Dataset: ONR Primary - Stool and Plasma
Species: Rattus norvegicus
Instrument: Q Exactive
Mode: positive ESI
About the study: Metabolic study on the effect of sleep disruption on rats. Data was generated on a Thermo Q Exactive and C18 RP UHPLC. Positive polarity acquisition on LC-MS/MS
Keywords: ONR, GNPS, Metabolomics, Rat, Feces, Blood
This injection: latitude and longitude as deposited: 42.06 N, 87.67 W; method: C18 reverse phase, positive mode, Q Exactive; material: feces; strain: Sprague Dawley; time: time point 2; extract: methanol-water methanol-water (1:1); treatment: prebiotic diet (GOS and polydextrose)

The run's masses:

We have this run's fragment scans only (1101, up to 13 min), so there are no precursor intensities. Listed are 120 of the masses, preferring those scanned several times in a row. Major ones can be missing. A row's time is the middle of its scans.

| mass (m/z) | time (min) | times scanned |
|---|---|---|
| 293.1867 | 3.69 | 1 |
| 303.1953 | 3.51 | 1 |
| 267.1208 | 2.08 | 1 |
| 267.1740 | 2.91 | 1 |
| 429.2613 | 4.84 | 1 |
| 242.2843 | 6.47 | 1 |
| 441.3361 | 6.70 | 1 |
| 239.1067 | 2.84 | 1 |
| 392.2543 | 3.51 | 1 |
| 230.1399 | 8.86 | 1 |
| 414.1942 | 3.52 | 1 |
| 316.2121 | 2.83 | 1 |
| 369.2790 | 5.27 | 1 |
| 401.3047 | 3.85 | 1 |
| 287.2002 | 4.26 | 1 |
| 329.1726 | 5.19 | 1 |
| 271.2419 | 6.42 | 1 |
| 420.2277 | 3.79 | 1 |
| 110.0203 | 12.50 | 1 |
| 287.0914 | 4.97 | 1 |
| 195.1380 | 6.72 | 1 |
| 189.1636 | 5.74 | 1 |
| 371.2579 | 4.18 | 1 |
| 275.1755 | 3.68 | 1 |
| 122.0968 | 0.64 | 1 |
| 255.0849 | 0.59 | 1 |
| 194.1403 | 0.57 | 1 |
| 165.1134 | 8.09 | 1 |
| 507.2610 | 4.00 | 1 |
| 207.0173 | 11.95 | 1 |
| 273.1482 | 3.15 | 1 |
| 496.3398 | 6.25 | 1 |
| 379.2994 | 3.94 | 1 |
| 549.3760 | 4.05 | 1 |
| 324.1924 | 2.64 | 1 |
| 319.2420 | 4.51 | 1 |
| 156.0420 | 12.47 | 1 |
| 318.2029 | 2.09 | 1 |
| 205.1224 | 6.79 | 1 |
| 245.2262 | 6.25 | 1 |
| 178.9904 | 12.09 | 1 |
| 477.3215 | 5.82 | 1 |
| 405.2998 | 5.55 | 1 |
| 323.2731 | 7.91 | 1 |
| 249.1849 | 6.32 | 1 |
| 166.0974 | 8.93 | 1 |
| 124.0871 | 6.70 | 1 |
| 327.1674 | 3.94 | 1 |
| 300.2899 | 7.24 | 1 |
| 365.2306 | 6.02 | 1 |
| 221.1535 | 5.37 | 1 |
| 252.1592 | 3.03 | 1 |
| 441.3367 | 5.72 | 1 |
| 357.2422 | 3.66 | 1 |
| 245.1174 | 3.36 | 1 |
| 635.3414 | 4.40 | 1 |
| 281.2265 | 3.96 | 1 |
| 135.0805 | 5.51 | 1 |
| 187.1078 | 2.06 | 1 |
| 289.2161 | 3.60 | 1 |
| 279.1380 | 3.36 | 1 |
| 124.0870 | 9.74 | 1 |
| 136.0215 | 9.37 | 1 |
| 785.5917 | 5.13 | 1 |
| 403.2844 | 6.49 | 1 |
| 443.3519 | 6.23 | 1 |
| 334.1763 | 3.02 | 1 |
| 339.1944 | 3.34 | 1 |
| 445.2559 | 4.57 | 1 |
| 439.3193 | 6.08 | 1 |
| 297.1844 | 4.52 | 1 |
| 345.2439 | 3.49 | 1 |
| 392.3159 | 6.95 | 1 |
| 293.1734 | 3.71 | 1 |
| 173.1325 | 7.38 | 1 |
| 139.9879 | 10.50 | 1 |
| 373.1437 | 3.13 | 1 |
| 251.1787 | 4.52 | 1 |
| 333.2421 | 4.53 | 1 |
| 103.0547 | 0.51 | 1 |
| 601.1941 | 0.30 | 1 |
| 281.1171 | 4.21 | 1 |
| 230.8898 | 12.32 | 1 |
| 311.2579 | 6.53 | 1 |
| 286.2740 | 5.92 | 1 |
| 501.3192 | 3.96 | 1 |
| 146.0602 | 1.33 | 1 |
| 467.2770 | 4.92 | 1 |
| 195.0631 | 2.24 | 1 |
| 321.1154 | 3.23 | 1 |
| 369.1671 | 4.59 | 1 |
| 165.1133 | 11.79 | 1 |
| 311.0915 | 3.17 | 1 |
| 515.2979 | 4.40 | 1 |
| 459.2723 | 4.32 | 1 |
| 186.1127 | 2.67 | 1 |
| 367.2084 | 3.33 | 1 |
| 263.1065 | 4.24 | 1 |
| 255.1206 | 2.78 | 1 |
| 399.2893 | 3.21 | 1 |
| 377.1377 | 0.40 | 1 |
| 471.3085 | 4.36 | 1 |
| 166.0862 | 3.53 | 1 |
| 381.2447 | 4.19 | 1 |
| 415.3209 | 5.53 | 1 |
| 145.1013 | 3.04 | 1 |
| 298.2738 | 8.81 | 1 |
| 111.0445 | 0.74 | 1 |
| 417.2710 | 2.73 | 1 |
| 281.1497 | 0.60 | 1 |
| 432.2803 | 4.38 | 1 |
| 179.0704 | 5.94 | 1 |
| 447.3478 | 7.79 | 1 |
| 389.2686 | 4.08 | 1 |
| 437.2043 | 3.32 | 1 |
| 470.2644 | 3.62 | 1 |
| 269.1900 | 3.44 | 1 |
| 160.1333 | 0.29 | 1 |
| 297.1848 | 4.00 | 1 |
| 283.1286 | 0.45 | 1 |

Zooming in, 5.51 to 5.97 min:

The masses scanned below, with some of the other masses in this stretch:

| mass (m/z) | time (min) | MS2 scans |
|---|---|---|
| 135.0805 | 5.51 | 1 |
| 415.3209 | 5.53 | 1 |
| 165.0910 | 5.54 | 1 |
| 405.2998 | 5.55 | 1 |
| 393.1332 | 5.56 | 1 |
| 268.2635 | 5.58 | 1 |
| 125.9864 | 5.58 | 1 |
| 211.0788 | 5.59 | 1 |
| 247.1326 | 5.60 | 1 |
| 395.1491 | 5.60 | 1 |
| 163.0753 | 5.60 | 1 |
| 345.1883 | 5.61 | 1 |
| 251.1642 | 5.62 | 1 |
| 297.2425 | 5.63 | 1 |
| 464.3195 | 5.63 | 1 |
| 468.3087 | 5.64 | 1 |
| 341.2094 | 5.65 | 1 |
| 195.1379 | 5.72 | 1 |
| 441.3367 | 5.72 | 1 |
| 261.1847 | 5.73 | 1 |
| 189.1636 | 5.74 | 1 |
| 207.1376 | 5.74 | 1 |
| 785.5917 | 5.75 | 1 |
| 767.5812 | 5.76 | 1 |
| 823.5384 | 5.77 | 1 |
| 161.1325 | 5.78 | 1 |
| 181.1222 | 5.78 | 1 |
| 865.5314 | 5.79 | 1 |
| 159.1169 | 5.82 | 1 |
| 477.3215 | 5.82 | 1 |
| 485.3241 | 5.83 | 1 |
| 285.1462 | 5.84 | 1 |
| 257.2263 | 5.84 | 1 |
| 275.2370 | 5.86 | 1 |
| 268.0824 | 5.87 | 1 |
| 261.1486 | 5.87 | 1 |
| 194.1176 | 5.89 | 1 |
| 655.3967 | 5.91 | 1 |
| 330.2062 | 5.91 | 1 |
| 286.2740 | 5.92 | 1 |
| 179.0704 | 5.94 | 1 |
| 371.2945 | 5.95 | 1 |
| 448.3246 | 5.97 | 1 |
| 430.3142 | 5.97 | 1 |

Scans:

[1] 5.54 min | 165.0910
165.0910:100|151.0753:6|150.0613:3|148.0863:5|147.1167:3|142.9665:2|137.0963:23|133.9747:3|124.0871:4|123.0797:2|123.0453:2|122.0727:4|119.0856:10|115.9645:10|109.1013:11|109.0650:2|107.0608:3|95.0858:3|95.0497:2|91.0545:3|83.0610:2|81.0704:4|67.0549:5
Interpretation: C10H13O2+; most likely C10H12O2 as [M+H]+. No structure assigned.
Peak formulas, by exact mass:
67.0549 C5H7+ (loss of C5H6O2)
81.0704 C6H9+ (loss of C4H4O2)
91.0545 C7H7+ (loss of C3H6O2)
95.0497 C6H7O+ (loss of C4H6O)
95.0858 C7H11+ (loss of C3H2O2)
109.0650 C7H9O+ (loss of C3H4O)
109.1013 C8H13+ (loss of C2O2)
119.0856 C9H11+ (loss of CH2O2)
122.0727 C8H10O+•
123.0797 C8H11O+ (loss of C2H2O)
137.0963 C9H13O+ (loss of CO)
151.0753 C9H11O2+ (loss of CH2)
165.0910 C10H13O2+ precursor
Ranked candidates for C10H12O2 [M+H]+:
Duroquinone, CC1=C(C)C(=O)C(C)=C(C)C1=O: 0.46
none of these: 0.54

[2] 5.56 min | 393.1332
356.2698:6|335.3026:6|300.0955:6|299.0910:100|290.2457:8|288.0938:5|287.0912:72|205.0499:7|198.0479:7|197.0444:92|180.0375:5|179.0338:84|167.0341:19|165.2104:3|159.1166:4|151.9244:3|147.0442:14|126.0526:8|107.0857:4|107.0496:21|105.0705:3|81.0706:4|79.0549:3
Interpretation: C23H21O6+; most likely C23H20O6 as [M+H]+. No structure assigned. Class: Diarylheptanoids.
Peak formulas, by exact mass:
107.0496 C7H7O+
147.0442 C9H7O2+
159.1166 C12H15+
167.0341 C8H7O4+
179.0338 C9H7O4+
197.0444 C9H9O5+
205.0499 C11H9O4+
287.0912 C16H15O5+
299.0910 C17H15O5+ (loss of C6H6O)
Ranked candidates for C23H20O6 [M+H]+:
COc1cc(O)c(Cc2ccccc2O)c(O)c1C(=O)C=Cc1ccc(O)cc1: 0.17
methylphelligrin A, COc1cc2c(c(O)c1Cc1ccccc1O)C(=O)CC(c1ccc(O)cc1)O2: 0.14
Methylphelligrin B, COc1cc(O)c2c(c1Cc1ccccc1O)OC(c1ccc(O)cc1)CC2=O: 0.11
COc1cc(O)c(Cc2ccccc2O)c2c1C(=O)CC(c1ccc(O)cc1)O2 (in silico): 0.10
none of these: 0.48

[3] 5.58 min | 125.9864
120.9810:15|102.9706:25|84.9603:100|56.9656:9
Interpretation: Likely calcium adduct ion: CaC3H4NO2+.

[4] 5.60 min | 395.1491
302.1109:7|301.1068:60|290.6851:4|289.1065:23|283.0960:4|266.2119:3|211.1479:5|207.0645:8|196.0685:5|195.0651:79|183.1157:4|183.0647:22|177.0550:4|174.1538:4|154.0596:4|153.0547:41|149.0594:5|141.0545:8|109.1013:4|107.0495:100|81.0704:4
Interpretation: Tentatively COc1cc(O)c(Cc2ccccc2O)c(O)c1C(=O)CCc1ccc(O)cc1 (C23H22O6, [M+H]+). Class: Diarylheptanoids.
Peak formulas, by exact mass:
107.0495 C7H7O+
109.1013 C8H13+
141.0545 C7H9O3+
149.0594 C9H9O2+
153.0547 C8H9O3+
177.0550 C10H9O3+
183.0647 C9H11O4+
195.0651 C10H11O4+
207.0645 C11H11O4+
211.1479 C16H19+
289.1065 C16H17O5+
301.1068 C17H17O5+ (loss of C6H6O)
Ranked candidates for C23H22O6 [M+H]+:
COc1cc(O)c(Cc2ccccc2O)c(O)c1C(=O)CCc1ccc(O)cc1: 0.58
none of these: 0.42

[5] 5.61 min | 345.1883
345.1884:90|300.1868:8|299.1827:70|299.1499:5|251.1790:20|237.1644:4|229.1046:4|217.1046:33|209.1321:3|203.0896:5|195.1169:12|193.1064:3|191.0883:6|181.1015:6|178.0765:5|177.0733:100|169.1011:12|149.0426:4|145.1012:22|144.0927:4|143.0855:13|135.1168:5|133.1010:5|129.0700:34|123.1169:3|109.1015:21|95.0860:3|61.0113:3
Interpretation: C21H29O2S+; most likely C21H28O2S as [M+H]+. No structure assigned. Class: Prenol lipids.
Peak formulas, by exact mass:
109.1015 C8H13+
129.0700 C10H9+
133.1010 C10H13+
135.1168 C10H15+
143.0855 C11H11+
145.1012 C11H13+
149.0426 C9H9S+
169.1011 C13H13+
177.0733 C11H13S+
181.1015 C14H13+
191.0883 C12H15S+
195.1169 C15H15+
203.0896 C13H15S+
217.1046 C14H17S+
251.1790 C19H23+ (loss of C2H6O2S)
299.1827 C20H27S+ (loss of CH2O2)
345.1884 C21H29O2S+ precursor

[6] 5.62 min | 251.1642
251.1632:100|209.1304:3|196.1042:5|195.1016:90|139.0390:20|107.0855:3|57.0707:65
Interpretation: Likely 3,5-Di-Tert-Butyl-4-Hydroxybenzoic Acid, CC(C)(C)c1cc(C(=O)O)cc(C(C)(C)C)c1O (C15H22O3, [M+H]+). Class: Benzene and substituted derivatives.
Peak formulas, by exact mass:
57.0707 C4H9+ (*C(C)(C)C)
139.0390 C7H7O3+
195.1016 C11H15O3+ (*c1cc(C(=O)O)cc(C(C)(C)C)c1O)
251.1632 C15H23O3+ precursor
Ranked candidates for C15H22O3 [M+H]+:
3,5-Di-Tert-Butyl-4-Hydroxybenzoic Acid, CC(C)(C)c1cc(C(=O)O)cc(C(C)(C)C)c1O: 0.71
none of these: 0.29

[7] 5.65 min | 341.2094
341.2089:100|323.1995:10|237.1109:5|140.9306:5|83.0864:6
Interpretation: Tentative composition C20H30NaO3+. This scan alone may not settle the call.
Peak formulas, by exact mass:
83.0864 C6H11+
323.1995 C20H28NaO2+ (loss of H2O)
341.2089 C20H30NaO3+ precursor

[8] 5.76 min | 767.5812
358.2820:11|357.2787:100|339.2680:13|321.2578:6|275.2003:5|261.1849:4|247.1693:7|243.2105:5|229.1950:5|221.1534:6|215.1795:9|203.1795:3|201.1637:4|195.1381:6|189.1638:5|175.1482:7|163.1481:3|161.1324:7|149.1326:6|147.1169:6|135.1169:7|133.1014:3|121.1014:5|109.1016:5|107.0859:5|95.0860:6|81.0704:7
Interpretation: Tentatively CC(CCC(=O)OC1CCC2(C)C(CCC3C2CC(O)C2(C)C(C(C)CCC(=O)O)CCC32)C1)C1CCC2C3CCC4CC(O)CCC4(C)C3CC(O)C12C or a related isomer (C48H78O7, [M+H]+). Class: Steroids and steroid derivatives.
Peak formulas, by exact mass:
81.0704 C6H9+
95.0860 C7H11+
107.0859 C8H11+
109.1016 C8H13+
121.1014 C9H13+
135.1169 C10H15+
147.1169 C11H15+
149.1326 C11H17+
161.1324 C12H17+
175.1482 C13H19+
189.1638 C14H21+
195.1381 C12H19O2+
201.1637 C15H21+
215.1795 C16H23+
221.1534 C14H21O2+
229.1950 C17H25+
243.2105 C18H27+
247.1693 C16H23O2+
275.2003 C18H27O2+
321.2578 C24H33+
339.2680 C24H35O+
357.2787 C24H37O2+

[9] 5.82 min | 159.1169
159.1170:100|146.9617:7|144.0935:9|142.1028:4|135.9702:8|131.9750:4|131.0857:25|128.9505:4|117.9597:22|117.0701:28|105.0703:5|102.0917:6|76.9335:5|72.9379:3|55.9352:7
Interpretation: Tentative composition C12H15+.

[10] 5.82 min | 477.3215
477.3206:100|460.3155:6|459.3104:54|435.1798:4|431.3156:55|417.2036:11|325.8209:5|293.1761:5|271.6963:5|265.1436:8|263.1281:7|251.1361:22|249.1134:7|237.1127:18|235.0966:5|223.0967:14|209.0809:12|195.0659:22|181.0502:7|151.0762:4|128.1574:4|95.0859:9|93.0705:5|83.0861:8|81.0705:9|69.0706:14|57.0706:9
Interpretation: Ion formula C28H45O6+; adduct and structure open.
Peak formulas, by exact mass:
57.0706 C4H9+
69.0706 C5H9+
81.0705 C6H9+
83.0861 C6H11+
93.0705 C7H9+
95.0859 C7H11+
151.0762 C9H11O2+
181.0502 C9H9O4+
195.0659 C10H11O4+
209.0809 C11H13O4+
223.0967 C12H15O4+
235.0966 C13H15O4+
237.1127 C13H17O4+
249.1134 C14H17O4+
263.1281 C15H19O4+
265.1436 C15H21O4+
293.1761 C17H25O4+
431.3156 C27H43O4+ (loss of CH2O2)
459.3104 C28H43O5+ (loss of H2O)
477.3206 C28H45O6+ precursor

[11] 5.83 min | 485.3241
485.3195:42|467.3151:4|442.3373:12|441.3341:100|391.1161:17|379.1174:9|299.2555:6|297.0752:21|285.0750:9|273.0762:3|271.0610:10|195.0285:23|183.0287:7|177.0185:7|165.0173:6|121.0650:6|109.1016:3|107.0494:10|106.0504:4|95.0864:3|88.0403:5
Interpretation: C28H46NaO5+; most likely C28H46O5 as [M+Na]+. No structure assigned. This scan alone may not settle the call.
Peak formulas, by exact mass:
107.0494 C7H7O+
121.0650 C8H9O+
177.0185 C9H5O4+
183.0287 C8H7O5+
195.0285 C9H7O5+
441.3341 C27H46NaO3+ (loss of CO2)
485.3195 C28H46NaO5+ precursor

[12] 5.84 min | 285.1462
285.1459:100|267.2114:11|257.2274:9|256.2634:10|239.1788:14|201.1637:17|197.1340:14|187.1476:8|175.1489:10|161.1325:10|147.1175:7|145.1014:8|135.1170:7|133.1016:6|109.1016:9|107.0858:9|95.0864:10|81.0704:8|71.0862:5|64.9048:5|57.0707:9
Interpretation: Tentative composition C16H22NaO3+.
Peak formulas, by exact mass:
57.0707 C4H9+
71.0862 C5H11+
81.0704 C6H9+
95.0864 C7H11+
107.0858 C8H11+
109.1016 C8H13+
133.1016 C10H13+
135.1170 C10H15+
145.1014 C11H13+
147.1175 C11H15+
161.1325 C12H17+
175.1489 C13H19+
187.1476 C14H19+ (loss of C2H3NaO3)
201.1637 C15H21+ (loss of CHNaO3)
285.1459 C16H22NaO3+ precursor

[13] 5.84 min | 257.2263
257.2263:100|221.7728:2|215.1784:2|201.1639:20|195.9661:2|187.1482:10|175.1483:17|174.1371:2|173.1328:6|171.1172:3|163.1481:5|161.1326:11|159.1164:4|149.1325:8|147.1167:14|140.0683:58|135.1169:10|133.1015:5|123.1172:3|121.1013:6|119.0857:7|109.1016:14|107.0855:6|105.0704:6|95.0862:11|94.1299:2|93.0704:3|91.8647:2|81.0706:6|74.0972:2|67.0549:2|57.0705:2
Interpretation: Ion formula C19H29+; adduct and structure open. This scan alone may not settle the call.
Peak formulas, by exact mass:
67.0549 C5H7+
81.0706 C6H9+
93.0704 C7H9+
95.0862 C7H11+
105.0704 C8H9+
107.0855 C8H11+
109.1016 C8H13+
119.0857 C9H11+
121.1013 C9H13+
123.1172 C9H15+
133.1015 C10H13+
135.1169 C10H15+
147.1167 C11H15+
149.1325 C11H17+
159.1164 C12H15+ (loss of C7H14)
161.1326 C12H17+ (loss of C7H12)
163.1481 C12H19+ (loss of C7H10)
171.1172 C13H15+ (loss of C6H14)
173.1328 C13H17+ (loss of C6H12)
175.1483 C13H19+ (loss of C6H10)
187.1482 C14H19+ (loss of C5H10)
201.1639 C15H21+ (loss of C4H8)
257.2263 C19H29+ precursor
Ranked candidates:
Androstenol, CC12C=CCC1C1CCC3CC(O)CCC3(C)C1CC2 as [M+H-H2O]+: 0.05
C=C1CCCC2(C)C1CCC13CCC(CC12)C(C)(O)C3 as [M+H-H2O]+: 0.04
C=C1CCCC2(C)C1CC=C1C=C(C(C)C)CCC12 as [M+H]+: 0.03
none of these: 0.88

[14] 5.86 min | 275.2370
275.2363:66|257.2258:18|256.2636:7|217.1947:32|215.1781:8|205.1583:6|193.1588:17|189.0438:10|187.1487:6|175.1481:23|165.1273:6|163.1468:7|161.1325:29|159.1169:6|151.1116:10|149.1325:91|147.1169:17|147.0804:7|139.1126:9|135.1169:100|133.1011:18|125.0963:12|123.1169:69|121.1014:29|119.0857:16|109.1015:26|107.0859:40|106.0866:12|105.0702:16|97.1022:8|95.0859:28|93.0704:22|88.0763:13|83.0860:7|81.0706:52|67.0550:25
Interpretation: C19H31O+; most likely C19H30O as [M+H]+. No structure assigned.
Peak formulas, by exact mass:
67.0550 C5H7+
81.0706 C6H9+
83.0860 C6H11+
93.0704 C7H9+
95.0859 C7H11+
97.1022 C7H13+
105.0702 C8H9+
107.0859 C8H11+
109.1015 C8H13+
119.0857 C9H11+
121.1014 C9H13+
123.1169 C9H15+
125.0963 C8H13O+
133.1011 C10H13+
135.1169 C10H15+
139.1126 C9H15O+
147.0804 C10H11O+
147.1169 C11H15+
149.1325 C11H17+
151.1116 C10H15O+
159.1169 C12H15+
161.1325 C12H17+
165.1273 C11H17O+
175.1481 C13H19+
187.1487 C14H19+ (loss of C5H12O)
193.1588 C13H21O+ (loss of C6H10)
205.1583 C14H21O+ (loss of C5H10)
217.1947 C16H25+ (loss of C3H6O)
257.2258 C19H29+ (loss of H2O)
275.2363 C19H31O+ precursor
Ranked candidates for C19H30O [M+H]+:
Androstenol, CC12C=CCC1C1CCC3CC(O)CCC3(C)C1CC2: 0.26
none of these: 0.74

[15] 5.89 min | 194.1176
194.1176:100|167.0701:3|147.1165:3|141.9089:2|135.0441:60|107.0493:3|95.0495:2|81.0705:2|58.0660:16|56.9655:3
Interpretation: Tentatively (4-carboxyphenyl)methyl-trimethylazanium, C[N+](C)(C)Cc1ccc(C(=O)O)cc1 (C11H16NO2, [M]+).
Peak formulas, by exact mass:
58.0660 C3H8N+
107.0493 C7H7O+ (loss of C4H9NO)
135.0441 C8H7O2+ (loss of C3H9N)
194.1176 C11H16NO2+ precursor
Ranked candidates for C11H16NO2 [M]+:
(4-carboxyphenyl)methyl-trimethylazanium, C[N+](C)(C)Cc1ccc(C(=O)O)cc1: 0.56
(3-carboxyphenyl)methyl-trimethylazanium, C[N+](C)(C)Cc1cccc(C(=O)O)c1: 0.06
none of these: 0.38

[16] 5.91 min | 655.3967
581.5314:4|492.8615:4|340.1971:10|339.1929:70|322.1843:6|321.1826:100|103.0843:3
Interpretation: Tentative composition C40H56NaO6+.
Peak formulas, by exact mass:
321.1826 C20H26NaO2+
339.1929 C20H28NaO3+

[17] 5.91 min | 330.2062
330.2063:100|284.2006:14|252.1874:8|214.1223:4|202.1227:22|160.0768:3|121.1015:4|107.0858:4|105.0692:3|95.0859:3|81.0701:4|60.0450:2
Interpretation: C20H28NO3+; most likely C20H27NO3 as [M+H]+. No structure assigned.
Peak formulas, by exact mass:
60.0450 C2H6NO+
81.0701 C6H9+
95.0859 C7H11+
105.0692 C8H9+
107.0858 C8H11+
121.1015 C9H13+
160.0768 C10H10NO+
202.1227 C13H16NO+
214.1223 C14H16NO+
252.1874 C19H24+•
284.2006 C19H26NO+ (loss of CH2O2)
330.2063 C20H28NO3+ precursor

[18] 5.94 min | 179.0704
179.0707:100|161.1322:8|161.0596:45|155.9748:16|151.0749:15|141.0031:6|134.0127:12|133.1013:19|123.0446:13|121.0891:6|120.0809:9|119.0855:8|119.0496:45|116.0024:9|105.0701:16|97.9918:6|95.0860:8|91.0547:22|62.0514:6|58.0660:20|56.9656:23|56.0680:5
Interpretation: Precursor loses H2O to 161.0596, CO to 151.0749, C2H4O2 to 119.0496, C2H2O3 to 105.0701. Low-mass fragments fit 123.0446 C7H7O2+, 119.0855 C9H11+, 105.0701 C8H9+, 91.0547 C7H7+. Possible markers: 91.0547 (benzyl or tropylium).

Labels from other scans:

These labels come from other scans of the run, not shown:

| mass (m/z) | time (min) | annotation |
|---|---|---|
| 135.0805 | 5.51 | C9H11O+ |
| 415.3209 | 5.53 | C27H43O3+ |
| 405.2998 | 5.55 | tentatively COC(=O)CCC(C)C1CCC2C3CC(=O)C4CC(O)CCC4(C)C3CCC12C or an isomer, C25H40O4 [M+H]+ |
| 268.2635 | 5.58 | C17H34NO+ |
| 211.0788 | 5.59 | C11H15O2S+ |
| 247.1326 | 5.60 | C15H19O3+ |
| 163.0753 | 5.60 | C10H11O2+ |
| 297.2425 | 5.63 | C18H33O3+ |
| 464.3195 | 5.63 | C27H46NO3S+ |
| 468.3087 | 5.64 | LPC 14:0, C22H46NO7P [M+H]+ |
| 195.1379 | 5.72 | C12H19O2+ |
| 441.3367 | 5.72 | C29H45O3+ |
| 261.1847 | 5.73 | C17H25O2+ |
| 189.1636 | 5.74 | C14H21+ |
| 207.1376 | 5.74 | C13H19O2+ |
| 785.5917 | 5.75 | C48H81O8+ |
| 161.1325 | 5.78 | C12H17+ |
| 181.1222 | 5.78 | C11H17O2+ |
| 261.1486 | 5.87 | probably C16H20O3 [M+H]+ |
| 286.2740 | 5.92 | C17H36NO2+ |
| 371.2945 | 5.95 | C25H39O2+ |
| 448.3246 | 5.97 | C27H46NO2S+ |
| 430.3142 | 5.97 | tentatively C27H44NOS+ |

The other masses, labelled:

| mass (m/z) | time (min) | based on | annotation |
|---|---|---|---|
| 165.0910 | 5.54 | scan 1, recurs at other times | probably C10H12O2 [M+H]+ (perhaps background, or a peak's tail) |
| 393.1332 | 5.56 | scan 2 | probably C23H20O6 [M+H]+ |
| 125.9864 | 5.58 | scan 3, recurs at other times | probably a calcium adduct ion (perhaps background, or a peak's tail) |
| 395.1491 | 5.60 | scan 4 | tentatively COc1cc(O)c(Cc2ccccc2O)c(O)c1C(=O)CCc1ccc(O)cc1, C23H22O6 [M+H]+ |
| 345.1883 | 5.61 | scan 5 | probably C21H28O2S [M+H]+ |
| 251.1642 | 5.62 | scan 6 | likely 3,5-Di-Tert-Butyl-4-Hydroxybenzoic Acid, C15H22O3 [M+H]+, usually a lab contaminant |
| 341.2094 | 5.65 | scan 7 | tentatively C20H30NaO3+ |
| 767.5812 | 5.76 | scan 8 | tentatively CC(CCC(=O)OC1CCC2(C)C(CCC3C2CC(O)C2(C)C(C(C)CCC(=O)O)CCC32)C1)C1CCC2C3CCC4CC(O)CCC4(C)C3CC(O)C12C or an isomer, C48H78O7 [M+H]+ |
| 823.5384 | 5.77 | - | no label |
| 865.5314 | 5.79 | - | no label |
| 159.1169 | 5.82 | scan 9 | tentatively C12H15+ |
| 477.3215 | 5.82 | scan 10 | C28H45O6+ |
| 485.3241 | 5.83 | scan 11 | probably C28H46O5 [M+Na]+ |
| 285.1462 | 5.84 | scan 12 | tentatively C16H22NaO3+ |
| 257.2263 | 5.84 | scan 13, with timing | probably [M+H-H2O]+ of the molecule that gives 275.2370 (C19H30O) |
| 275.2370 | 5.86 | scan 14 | probably C19H30O [M+H]+ |
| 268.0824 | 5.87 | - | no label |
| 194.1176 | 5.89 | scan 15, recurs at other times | tentatively (4-carboxyphenyl)methyl-trimethylazanium, C11H16NO2 [M]+, usually a lab contaminant (perhaps background, or a peak's tail) |
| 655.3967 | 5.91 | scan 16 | tentatively C40H56NaO6+ |
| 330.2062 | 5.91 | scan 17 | probably C20H27NO3 [M+H]+ |
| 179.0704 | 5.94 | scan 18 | no label |

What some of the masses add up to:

- At 5.86 min, 2 masses probably come from one molecule, C19H30O: 275.2370 [M+H]+ and 257.2263 [M+H-H2O]+.